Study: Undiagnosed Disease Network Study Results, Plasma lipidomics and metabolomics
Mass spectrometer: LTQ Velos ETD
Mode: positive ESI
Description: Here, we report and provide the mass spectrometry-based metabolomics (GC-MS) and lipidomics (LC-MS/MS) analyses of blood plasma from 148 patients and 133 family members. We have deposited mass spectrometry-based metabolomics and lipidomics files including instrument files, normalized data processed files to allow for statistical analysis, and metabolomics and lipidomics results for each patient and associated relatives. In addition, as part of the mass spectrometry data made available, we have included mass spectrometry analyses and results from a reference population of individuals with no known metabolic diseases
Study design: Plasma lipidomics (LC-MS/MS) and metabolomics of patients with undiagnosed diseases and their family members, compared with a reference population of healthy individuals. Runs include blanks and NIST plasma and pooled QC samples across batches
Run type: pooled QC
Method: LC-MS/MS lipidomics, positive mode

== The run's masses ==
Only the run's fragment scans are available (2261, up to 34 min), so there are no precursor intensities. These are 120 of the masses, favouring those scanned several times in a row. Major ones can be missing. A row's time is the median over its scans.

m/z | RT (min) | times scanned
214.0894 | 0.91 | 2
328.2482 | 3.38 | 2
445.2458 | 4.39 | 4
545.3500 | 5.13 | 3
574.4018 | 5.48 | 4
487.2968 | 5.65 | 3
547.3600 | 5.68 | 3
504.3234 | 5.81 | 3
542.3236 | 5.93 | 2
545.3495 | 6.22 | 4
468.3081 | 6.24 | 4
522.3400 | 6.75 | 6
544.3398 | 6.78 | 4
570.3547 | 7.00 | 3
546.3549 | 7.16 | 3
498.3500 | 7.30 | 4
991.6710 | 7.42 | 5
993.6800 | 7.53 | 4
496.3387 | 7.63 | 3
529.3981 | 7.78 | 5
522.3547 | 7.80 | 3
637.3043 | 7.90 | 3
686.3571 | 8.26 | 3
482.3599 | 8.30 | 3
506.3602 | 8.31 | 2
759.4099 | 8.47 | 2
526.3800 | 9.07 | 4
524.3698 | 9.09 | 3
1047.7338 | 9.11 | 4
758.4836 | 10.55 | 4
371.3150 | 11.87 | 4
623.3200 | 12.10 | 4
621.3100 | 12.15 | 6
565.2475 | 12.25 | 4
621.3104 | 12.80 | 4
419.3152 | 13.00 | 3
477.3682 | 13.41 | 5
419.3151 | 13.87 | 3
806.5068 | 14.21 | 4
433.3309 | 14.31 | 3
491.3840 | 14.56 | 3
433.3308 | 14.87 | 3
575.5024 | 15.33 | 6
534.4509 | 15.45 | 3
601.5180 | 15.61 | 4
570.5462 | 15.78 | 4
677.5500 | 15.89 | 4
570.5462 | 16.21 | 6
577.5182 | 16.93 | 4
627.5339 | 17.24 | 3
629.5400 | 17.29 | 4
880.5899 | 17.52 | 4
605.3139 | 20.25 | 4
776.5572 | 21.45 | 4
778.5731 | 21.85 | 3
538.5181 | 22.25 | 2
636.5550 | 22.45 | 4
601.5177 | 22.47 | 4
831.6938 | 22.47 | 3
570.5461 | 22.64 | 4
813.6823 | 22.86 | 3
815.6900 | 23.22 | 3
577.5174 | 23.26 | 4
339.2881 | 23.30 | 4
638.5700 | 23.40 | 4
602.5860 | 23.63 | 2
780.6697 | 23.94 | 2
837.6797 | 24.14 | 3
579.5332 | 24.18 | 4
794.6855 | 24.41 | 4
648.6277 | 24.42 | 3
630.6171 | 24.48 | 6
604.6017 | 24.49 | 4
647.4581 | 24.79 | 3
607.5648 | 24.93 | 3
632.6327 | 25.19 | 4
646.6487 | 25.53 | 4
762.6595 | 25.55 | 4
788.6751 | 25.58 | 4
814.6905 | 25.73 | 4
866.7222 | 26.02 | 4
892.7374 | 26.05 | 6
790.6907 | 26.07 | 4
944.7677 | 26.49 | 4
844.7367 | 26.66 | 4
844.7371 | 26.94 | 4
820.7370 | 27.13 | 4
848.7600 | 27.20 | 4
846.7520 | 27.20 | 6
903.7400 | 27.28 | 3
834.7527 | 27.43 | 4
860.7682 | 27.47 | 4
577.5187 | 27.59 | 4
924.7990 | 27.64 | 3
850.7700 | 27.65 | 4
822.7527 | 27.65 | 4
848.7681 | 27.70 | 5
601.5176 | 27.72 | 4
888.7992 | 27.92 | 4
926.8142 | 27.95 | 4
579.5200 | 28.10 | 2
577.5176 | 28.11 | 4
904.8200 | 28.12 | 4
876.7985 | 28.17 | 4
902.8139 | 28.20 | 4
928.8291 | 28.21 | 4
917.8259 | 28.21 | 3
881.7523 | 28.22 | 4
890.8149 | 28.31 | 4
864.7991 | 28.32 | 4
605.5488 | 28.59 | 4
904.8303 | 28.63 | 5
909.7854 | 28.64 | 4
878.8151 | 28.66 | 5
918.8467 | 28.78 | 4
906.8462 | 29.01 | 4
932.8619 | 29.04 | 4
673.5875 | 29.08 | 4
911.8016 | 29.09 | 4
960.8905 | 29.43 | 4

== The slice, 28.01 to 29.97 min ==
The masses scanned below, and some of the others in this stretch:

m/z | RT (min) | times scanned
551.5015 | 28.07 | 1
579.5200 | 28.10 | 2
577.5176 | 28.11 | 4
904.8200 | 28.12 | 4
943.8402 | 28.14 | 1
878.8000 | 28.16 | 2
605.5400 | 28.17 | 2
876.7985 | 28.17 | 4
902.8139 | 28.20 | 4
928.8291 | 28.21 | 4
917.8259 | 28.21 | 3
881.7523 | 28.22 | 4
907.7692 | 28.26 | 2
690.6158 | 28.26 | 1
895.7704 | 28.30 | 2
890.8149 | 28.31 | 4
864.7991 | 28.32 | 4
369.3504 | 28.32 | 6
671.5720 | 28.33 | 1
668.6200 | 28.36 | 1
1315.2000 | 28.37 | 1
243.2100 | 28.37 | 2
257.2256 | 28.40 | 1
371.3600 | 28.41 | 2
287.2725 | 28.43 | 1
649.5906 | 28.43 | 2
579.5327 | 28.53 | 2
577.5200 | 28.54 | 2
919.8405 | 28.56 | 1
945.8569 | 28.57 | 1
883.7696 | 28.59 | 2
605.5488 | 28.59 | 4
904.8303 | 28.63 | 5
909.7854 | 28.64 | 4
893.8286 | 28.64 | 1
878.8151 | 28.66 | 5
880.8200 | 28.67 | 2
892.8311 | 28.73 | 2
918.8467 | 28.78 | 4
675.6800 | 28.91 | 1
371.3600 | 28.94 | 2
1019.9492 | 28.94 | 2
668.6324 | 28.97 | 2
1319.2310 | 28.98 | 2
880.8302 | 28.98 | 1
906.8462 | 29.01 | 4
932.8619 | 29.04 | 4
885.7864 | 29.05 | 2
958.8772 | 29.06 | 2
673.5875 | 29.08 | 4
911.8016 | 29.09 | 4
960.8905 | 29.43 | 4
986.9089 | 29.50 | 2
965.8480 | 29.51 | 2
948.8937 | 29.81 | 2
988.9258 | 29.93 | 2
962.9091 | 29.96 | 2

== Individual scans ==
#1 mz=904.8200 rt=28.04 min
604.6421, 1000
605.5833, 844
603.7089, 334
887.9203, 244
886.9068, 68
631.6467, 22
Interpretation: Ion formula probably C57H108NO6+. The selected precursor is its M+2 isotope peak.

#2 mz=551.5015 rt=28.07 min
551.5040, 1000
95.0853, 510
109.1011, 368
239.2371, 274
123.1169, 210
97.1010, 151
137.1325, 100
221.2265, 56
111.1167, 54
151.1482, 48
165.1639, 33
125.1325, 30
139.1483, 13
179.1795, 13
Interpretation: Ion formula C35H67O4+; adduct and structure open. Likely class: Glycerolipids.
Fragment ions: 95.0853 = C7H11+; 97.1010 = C7H13+; 109.1011 = C8H13+; 111.1167 = C8H15+; 123.1169 = C9H15+; 125.1325 = C9H17+; 137.1325 = C10H17+; 151.1482 = C11H19+; 165.1639 = C12H21+; 221.2265 = C16H29+; 239.2371 = C16H31O+; 551.5040 = C35H67O4+ precursor

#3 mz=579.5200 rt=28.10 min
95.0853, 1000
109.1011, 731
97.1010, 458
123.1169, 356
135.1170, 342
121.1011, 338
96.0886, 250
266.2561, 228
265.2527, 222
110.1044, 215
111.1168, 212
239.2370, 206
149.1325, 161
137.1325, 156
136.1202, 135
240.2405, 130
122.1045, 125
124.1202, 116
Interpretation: Candidate ion formulas, none certain: C34H67N4O3+ 0.12. Small ions: 149.1325 C11H17+, 137.1325 C10H17+, 135.1170 C10H15+, 123.1169 C9H15+, 121.1011 C9H13+, 111.1168 C8H15+, 109.1011 C8H13+, 97.1010 C7H13+, 95.0853 C7H11+.

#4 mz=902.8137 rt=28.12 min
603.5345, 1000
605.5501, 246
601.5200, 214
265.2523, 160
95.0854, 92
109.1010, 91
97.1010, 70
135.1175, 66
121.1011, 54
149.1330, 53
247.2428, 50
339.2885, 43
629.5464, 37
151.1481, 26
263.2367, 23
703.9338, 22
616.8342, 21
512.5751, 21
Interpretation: Lipid: TG 54:3 (C57H104O6, [M+NH4]+).
Fragment ions: 95.0854 = C7H11+; 97.1010 = C7H13+; 109.1010 = C8H13+; 121.1011 = C9H13+; 135.1175 = C10H15+; 149.1330 = C11H17+; 247.2428 = C18H31+; 265.2523 = C18H33O+; 339.2885 = C21H39O3+; 601.5200 = C39H69O4+; 603.5345 = C39H71O4+; 605.5501 = C39H73O4+

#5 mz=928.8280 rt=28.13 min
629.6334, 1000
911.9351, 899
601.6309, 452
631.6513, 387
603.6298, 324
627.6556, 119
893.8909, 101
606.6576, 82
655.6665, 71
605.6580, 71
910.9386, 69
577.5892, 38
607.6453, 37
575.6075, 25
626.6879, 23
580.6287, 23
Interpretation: Ion formula C59H110NO6+; adduct and structure open. A better scan would help confirm this.

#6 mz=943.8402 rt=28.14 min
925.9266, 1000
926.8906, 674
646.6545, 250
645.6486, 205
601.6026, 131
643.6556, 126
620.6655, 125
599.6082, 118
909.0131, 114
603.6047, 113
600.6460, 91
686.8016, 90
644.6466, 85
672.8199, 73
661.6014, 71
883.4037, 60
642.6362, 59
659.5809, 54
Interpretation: Ion formula probably C59H111N2O6+. Another ion of the same compound would help confirm this.

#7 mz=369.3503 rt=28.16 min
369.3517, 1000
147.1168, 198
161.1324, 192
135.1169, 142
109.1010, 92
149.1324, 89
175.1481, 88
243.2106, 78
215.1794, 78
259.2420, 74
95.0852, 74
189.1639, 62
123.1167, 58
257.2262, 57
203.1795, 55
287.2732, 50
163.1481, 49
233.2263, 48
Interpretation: Ion formula C27H45+; adduct and structure open. Likely class: Steroids and steroid derivatives.
Fragment ions: 95.0852 = C7H11+; 109.1010 = C8H13+; 123.1167 = C9H15+; 135.1169 = C10H15+; 147.1168 = C11H15+; 149.1324 = C11H17+; 161.1324 = C12H17+; 163.1481 = C12H19+; 175.1481 = C13H19+; 189.1639 = C14H21+; 203.1795 = C15H23+; 215.1794 = C16H23+; 233.2263 = C17H29+; 243.2106 = C18H27+; 257.2262 = C19H29+; 259.2420 = C19H31+; 287.2732 = C21H35+; 369.3517 = C27H45+ precursor

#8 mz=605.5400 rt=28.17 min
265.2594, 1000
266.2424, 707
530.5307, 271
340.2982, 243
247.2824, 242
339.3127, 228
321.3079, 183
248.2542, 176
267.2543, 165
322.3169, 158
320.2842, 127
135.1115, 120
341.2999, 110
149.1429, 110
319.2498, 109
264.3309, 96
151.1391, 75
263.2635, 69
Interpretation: Ion formula probably C39H71O4+. The selected precursor is its M+2 isotope peak.

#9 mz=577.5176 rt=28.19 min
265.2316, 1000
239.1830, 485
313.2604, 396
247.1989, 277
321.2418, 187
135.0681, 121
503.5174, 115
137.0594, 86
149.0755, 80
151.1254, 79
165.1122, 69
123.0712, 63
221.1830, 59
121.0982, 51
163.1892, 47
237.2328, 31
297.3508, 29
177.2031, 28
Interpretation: Ion formula C37H69O4+; adduct and structure open. A better scan would help confirm this. Some main peaks are unassigned, so the spectrum may be mixed.

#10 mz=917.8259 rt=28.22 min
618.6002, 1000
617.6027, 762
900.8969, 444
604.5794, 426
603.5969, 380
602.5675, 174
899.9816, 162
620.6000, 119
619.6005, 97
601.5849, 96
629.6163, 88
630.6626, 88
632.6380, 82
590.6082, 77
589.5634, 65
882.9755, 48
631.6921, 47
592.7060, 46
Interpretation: Ion formula probably C57H109N2O6+. Another ion of the same compound would help confirm this.

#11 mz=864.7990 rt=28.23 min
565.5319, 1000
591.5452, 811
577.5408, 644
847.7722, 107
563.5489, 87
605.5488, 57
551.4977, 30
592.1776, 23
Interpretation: Ion formula C54H106NO6+; adduct and structure open.

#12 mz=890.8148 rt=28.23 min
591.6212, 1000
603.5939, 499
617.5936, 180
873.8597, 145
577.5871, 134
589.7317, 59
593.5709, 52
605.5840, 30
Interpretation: Ion formula C56H108NO6+; adduct and structure open. A better scan would help confirm this.

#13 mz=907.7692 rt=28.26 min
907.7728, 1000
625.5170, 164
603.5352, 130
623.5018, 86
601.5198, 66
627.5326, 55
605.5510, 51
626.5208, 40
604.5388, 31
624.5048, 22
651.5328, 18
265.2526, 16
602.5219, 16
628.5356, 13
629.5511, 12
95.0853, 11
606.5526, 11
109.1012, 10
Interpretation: Comes out with scan 4, and the two masses fit one molecule, C57H104O6, as [M+NH4]+ there and [M+Na]+ here. The ion is then C57H104NaO6+.
Fragment ions: 95.0853 = C7H11+; 109.1012 = C8H13+; 265.2526 = C18H33O+; 601.5198 = C39H69O4+; 603.5352 = C39H71O4+; 605.5510 = C39H73O4+; 623.5018 = C39H68NaO4+; 629.5511 = C41H73O4+; 651.5328 = C41H72NaO4+; 907.7728 = C57H104NaO6+ precursor

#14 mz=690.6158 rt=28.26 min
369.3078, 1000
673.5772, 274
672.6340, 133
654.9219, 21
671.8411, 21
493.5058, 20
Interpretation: Ion formula probably C47H80NO2+. A better scan would help confirm this. Some main peaks are unassigned, so the spectrum may be mixed.

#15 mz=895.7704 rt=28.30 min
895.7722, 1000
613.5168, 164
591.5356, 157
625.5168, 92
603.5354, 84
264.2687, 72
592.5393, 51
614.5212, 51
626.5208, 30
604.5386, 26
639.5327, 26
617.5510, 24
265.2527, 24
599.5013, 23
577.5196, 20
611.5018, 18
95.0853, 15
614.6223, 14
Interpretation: Ion C56H104NaO6+, likely [M+Na]+ of C56H104O6; structure open. Likely class: Glycerolipids.
Fragment ions: 95.0853 = C7H11+; 265.2527 = C18H33O+; 577.5196 = C37H69O4+; 591.5356 = C38H71O4+; 603.5354 = C39H71O4+; 611.5018 = C38H68NaO4+; 617.5510 = C40H73O4+; 625.5168 = C39H70NaO4+; 639.5327 = C40H72NaO4+; 895.7722 = C56H104NaO6+ precursor

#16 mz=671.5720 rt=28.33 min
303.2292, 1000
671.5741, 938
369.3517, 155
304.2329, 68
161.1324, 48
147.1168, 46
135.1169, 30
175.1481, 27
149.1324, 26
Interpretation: [M+Na]+ of C45H76O2. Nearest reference: CE 18:2; the fit is partial. Compound class: cholesteryl ester.
Fragment ions: 161.1324 = C12H17+; 303.2292 = C18H32NaO2+; 369.3517 = C27H45+; 671.5741 = C45H76NaO2+ precursor

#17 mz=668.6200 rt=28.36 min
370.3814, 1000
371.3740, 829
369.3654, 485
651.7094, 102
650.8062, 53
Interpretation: Ion formula probably C41H82NO5+. A better scan would help confirm this.

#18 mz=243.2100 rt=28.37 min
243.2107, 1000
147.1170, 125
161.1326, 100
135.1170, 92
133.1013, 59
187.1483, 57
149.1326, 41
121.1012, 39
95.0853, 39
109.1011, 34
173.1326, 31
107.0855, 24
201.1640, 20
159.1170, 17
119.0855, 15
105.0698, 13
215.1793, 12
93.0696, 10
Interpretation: Ion formula C18H27+; adduct and structure open.
Fragment ions: 93.0696 = C7H9+; 95.0853 = C7H11+; 105.0698 = C8H9+; 107.0855 = C8H11+; 109.1011 = C8H13+; 119.0855 = C9H11+; 121.1012 = C9H13+; 133.1013 = C10H13+; 135.1170 = C10H15+; 147.1170 = C11H15+; 149.1326 = C11H17+; 159.1170 = C12H15+; 161.1326 = C12H17+; 173.1326 = C13H17+; 187.1483 = C14H19+; 201.1640 = C15H21+; 215.1793 = C16H23+; 243.2107 = C18H27+ precursor

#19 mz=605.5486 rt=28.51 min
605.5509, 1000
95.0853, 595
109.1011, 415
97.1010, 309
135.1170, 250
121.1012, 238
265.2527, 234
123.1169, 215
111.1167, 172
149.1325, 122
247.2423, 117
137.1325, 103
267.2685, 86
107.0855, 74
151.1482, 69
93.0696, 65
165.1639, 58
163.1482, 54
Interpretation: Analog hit: DG 34:1 | [M+H-H2O]+ | delta +28.0313 | +C2H4. (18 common, 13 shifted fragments) That gives C39H73O4+. The scaffold is a hypothesis.
Fragment ions: 93.0696 = C7H9+; 95.0853 = C7H11+; 97.1010 = C7H13+; 107.0855 = C8H11+; 109.1011 = C8H13+; 111.1167 = C8H15+; 121.1012 = C9H13+; 123.1169 = C9H15+; 135.1170 = C10H15+; 137.1325 = C10H17+; 149.1325 = C11H17+; 151.1482 = C11H19+; 163.1482 = C12H19+; 165.1639 = C12H21+; 247.2423 = C18H31+; 265.2527 = C18H33O+; 267.2685 = C18H35O+; 605.5509 = C39H73O4+ precursor

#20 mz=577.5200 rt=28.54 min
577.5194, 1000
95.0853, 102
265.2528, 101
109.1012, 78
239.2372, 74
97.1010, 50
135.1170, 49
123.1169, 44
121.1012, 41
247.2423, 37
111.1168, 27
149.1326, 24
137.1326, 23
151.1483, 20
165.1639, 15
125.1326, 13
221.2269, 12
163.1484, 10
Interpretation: Ion formula C37H69O4+; adduct and structure open. Likely class: Glycerolipids.
Fragment ions: 95.0853 = C7H11+; 97.1010 = C7H13+; 109.1012 = C8H13+; 111.1168 = C8H15+; 121.1012 = C9H13+; 123.1169 = C9H15+; 125.1326 = C9H17+; 135.1170 = C10H15+; 137.1326 = C10H17+; 149.1326 = C11H17+; 151.1483 = C11H19+; 163.1484 = C12H19+; 165.1639 = C12H21+; 221.2269 = C16H29+; 239.2372 = C16H31O+; 247.2423 = C18H31+; 265.2528 = C18H33O+; 577.5194 = C37H69O4+ precursor

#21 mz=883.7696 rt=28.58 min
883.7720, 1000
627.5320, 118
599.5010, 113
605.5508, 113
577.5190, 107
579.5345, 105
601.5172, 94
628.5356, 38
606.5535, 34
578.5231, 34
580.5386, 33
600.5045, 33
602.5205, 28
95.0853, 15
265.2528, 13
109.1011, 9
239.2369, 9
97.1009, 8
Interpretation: Ion C55H104NaO6+, likely [M+Na]+ of C55H104O6; structure open. Likely class: Glycerolipids.
Fragment ions: 95.0853 = C7H11+; 97.1009 = C7H13+; 109.1011 = C8H13+; 239.2369 = C16H31O+; 265.2528 = C18H33O+; 599.5010 = C37H68NaO4+; 605.5508 = C39H73O4+; 627.5320 = C39H72NaO4+; 883.7720 = C55H104NaO6+ precursor

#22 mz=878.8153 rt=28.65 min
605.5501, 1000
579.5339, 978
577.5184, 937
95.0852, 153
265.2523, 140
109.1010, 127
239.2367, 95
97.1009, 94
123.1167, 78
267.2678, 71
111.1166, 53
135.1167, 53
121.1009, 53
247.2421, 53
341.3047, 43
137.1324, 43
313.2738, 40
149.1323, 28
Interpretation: Appears at about the same time as scan 21, and together they fit one molecule, C55H104O6, as [M+Na]+ there and [M+NH4]+ here. [M+NH4]+ of TG 52:1, C55H104O6 (rule-based lipid annotation). Only the total of carbons and double bonds is known.
Fragment ions: 95.0852 = C7H11+; 97.1009 = C7H13+; 109.1010 = C8H13+; 111.1166 = C8H15+; 121.1009 = C9H13+; 123.1167 = C9H15+; 135.1167 = C10H15+; 137.1324 = C10H17+; 239.2367 = C16H31O+; 247.2421 = C18H31+; 265.2523 = C18H33O+; 267.2678 = C18H35O+; 341.3047 = C21H41O3+; 577.5184 = C37H69O4+; 579.5339 = C37H71O4+; 605.5501 = C39H73O4+

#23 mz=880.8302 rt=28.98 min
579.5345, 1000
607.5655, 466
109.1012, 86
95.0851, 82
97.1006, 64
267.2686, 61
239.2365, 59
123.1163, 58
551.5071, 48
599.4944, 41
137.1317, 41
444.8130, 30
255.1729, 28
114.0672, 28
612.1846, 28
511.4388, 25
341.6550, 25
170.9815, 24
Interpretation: Lipid: TG 52:0 (C55H106O6, [M+NH4]+). Sum composition; the individual chains are not resolved.
Fragment ions: 95.0851 = C7H11+; 97.1006 = C7H13+; 109.1012 = C8H13+; 123.1163 = C9H15+; 137.1317 = C10H17+; 239.2365 = C16H31O+; 267.2686 = C18H35O+; 579.5345 = C37H71O4+; 607.5655 = C39H75O4+

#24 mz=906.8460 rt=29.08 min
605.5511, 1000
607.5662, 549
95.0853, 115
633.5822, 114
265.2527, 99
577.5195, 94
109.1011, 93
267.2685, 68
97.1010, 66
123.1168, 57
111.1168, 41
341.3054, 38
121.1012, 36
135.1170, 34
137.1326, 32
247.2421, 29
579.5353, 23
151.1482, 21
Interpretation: Level 3: TG 54:1 | C57H108O6 | [M+NH4]+.
Fragment ions: 95.0853 = C7H11+; 97.1010 = C7H13+; 109.1011 = C8H13+; 111.1168 = C8H15+; 123.1168 = C9H15+; 265.2527 = C18H33O+; 267.2685 = C18H35O+; 577.5195 = C37H69O4+; 605.5511 = C39H73O4+; 607.5662 = C39H75O4+; 633.5822 = C41H77O4+

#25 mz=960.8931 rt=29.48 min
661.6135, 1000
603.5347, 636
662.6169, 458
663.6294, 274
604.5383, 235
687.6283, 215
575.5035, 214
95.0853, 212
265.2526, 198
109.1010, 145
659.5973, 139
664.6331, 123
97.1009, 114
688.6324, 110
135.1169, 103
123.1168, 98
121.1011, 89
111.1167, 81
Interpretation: [M+NH4]+ of TG 58:2, C61H114O6 (rule-based lipid annotation).
Fragment ions: 95.0853 = C7H11+; 97.1009 = C7H13+; 109.1010 = C8H13+; 111.1167 = C8H15+; 121.1011 = C9H13+; 123.1168 = C9H15+; 135.1169 = C10H15+; 265.2526 = C18H33O+; 575.5035 = C37H67O4+; 603.5347 = C39H71O4+; 659.5973 = C43H79O4+; 661.6135 = C43H81O4+; 663.6294 = C43H83O4+; 687.6283 = C45H83O4+

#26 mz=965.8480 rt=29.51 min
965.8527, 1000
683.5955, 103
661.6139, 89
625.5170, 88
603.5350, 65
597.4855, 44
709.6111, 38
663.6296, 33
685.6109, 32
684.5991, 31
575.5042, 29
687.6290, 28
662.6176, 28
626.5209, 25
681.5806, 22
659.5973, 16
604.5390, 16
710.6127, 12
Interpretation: Comes out with scan 25, and together they fit one molecule, C61H114O6, as [M+NH4]+ there and [M+Na]+ here. That would make the ion C61H114NaO6+.
Fragment ions: 575.5042 = C37H67O4+; 597.4855 = C37H66NaO4+; 603.5350 = C39H71O4+; 625.5170 = C39H70NaO4+; 661.6139 = C43H81O4+; 663.6296 = C43H83O4+; 681.5806 = C43H78NaO4+; 709.6111 = C45H82NaO4+; 965.8527 = C61H114NaO6+ precursor

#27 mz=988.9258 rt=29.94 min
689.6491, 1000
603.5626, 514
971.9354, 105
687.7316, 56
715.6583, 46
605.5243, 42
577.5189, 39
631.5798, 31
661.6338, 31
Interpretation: Lipid: TG 60:2 (C63H118O6, [M+NH4]+).
Fragment ions: 715.6583 = C47H87O4+

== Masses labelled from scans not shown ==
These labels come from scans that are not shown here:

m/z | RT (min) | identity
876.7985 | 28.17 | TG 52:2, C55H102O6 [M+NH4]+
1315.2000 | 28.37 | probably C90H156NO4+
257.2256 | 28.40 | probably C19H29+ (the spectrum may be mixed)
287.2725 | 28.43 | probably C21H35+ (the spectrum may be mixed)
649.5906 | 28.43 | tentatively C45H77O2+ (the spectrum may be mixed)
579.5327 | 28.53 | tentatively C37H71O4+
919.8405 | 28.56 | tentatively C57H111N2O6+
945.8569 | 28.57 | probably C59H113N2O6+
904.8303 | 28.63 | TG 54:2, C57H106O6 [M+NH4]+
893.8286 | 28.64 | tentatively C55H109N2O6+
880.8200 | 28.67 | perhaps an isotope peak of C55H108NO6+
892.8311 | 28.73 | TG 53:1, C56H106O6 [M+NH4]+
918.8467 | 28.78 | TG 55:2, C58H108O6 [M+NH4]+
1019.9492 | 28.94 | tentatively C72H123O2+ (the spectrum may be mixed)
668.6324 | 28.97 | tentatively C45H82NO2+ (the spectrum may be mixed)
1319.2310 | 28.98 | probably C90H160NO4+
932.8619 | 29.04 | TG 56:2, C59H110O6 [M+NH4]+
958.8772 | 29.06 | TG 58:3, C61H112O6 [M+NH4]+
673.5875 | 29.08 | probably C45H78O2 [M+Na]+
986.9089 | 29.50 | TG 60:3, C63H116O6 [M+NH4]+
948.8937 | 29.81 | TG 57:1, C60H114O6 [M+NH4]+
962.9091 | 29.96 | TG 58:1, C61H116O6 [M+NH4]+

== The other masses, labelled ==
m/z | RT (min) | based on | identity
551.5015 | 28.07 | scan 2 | C35H67O4+
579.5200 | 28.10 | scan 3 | not assigned
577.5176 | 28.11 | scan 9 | probably C37H69O4+ (the spectrum may be mixed)
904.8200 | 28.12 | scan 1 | perhaps an isotope peak of C57H108NO6+
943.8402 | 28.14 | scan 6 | tentatively C59H111N2O6+
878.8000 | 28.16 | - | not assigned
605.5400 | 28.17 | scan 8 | perhaps an isotope peak of C39H71O4+
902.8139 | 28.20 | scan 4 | TG 54:3, C57H104O6 [M+NH4]+
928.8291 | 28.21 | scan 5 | probably C59H110NO6+
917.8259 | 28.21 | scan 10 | tentatively C57H109N2O6+
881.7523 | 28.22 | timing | probably [M+Na]+ of the molecule that gives 876.7985 (TG 52:2)
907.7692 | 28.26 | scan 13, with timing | probably [M+Na]+ of the molecule that gives 902.8139 (TG 54:3)
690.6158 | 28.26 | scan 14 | tentatively C47H80NO2+ (the spectrum may be mixed)
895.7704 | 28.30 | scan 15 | probably C56H104O6 [M+Na]+
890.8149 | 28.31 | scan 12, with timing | probably [M+NH4]+ of the molecule that gives 895.7704 (C56H104O6)
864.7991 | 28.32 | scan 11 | probably C54H106NO6+
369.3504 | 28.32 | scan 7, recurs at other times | C27H45+ (perhaps background, or a peak's tail)
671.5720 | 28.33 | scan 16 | tentatively CE 18:2 or an isomer, C45H76O2 [M+Na]+
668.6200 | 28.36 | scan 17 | tentatively C41H82NO5+
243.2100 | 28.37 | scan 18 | C18H27+
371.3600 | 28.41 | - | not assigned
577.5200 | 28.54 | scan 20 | C37H69O4+
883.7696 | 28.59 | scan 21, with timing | probably [M+Na]+ of the molecule that gives 878.8151 (TG 52:1)
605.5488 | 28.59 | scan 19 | C39H73O4+
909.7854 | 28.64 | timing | probably [M+Na]+ of the molecule that gives 904.8303 (TG 54:2)
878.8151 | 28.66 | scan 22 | TG 52:1, C55H104O6 [M+NH4]+
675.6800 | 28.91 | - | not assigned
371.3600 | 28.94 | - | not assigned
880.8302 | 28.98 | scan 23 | TG 52:0, C55H106O6 [M+NH4]+
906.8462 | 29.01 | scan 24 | TG 54:1, C57H108O6 [M+NH4]+
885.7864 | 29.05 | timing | probably [M+Na]+ of the molecule that gives 880.8302 (TG 52:0)
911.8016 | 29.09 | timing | probably [M+Na]+ of the molecule that gives 906.8462 (TG 54:1)
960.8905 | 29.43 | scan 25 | TG 58:2, C61H114O6 [M+NH4]+
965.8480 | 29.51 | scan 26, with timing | probably [M+Na]+ of the molecule that gives 960.8905 (TG 58:2)
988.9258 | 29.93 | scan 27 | TG 60:2, C63H118O6 [M+NH4]+

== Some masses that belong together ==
- At 28.17 min, 2 masses probably come from one molecule, TG 52:2 (C55H102O6): 876.7985 [M+NH4]+ and 881.7523 [M+Na]+.
- At 28.20 min, 2 masses probably come from one molecule, TG 54:3 (C57H104O6): 902.8139 [M+NH4]+ and 907.7692 [M+Na]+.
- At 28.30 min, 2 masses probably come from one molecule, C56H104O6: 895.7704 [M+Na]+ and 890.8149 [M+NH4]+.
- At 28.63 min, 2 masses probably come from one molecule, TG 54:2 (C57H106O6): 904.8303 [M+NH4]+ and 909.7854 [M+Na]+.
- At 28.66 min, 2 masses probably come from one molecule, TG 52:1 (C55H104O6): 878.8151 [M+NH4]+ and 883.7696 [M+Na]+.
- At 28.98 min, 2 masses probably come from one molecule, TG 52:0 (C55H106O6): 880.8302 [M+NH4]+ and 885.7864 [M+Na]+.
- At 29.01 min, 2 masses probably come from one molecule, TG 54:1 (C57H108O6): 906.8462 [M+NH4]+ and 911.8016 [M+Na]+.
- At 29.43 min, 2 masses probably come from one molecule, TG 58:2 (C61H114O6): 960.8905 [M+NH4]+ and 965.8480 [M+Na]+.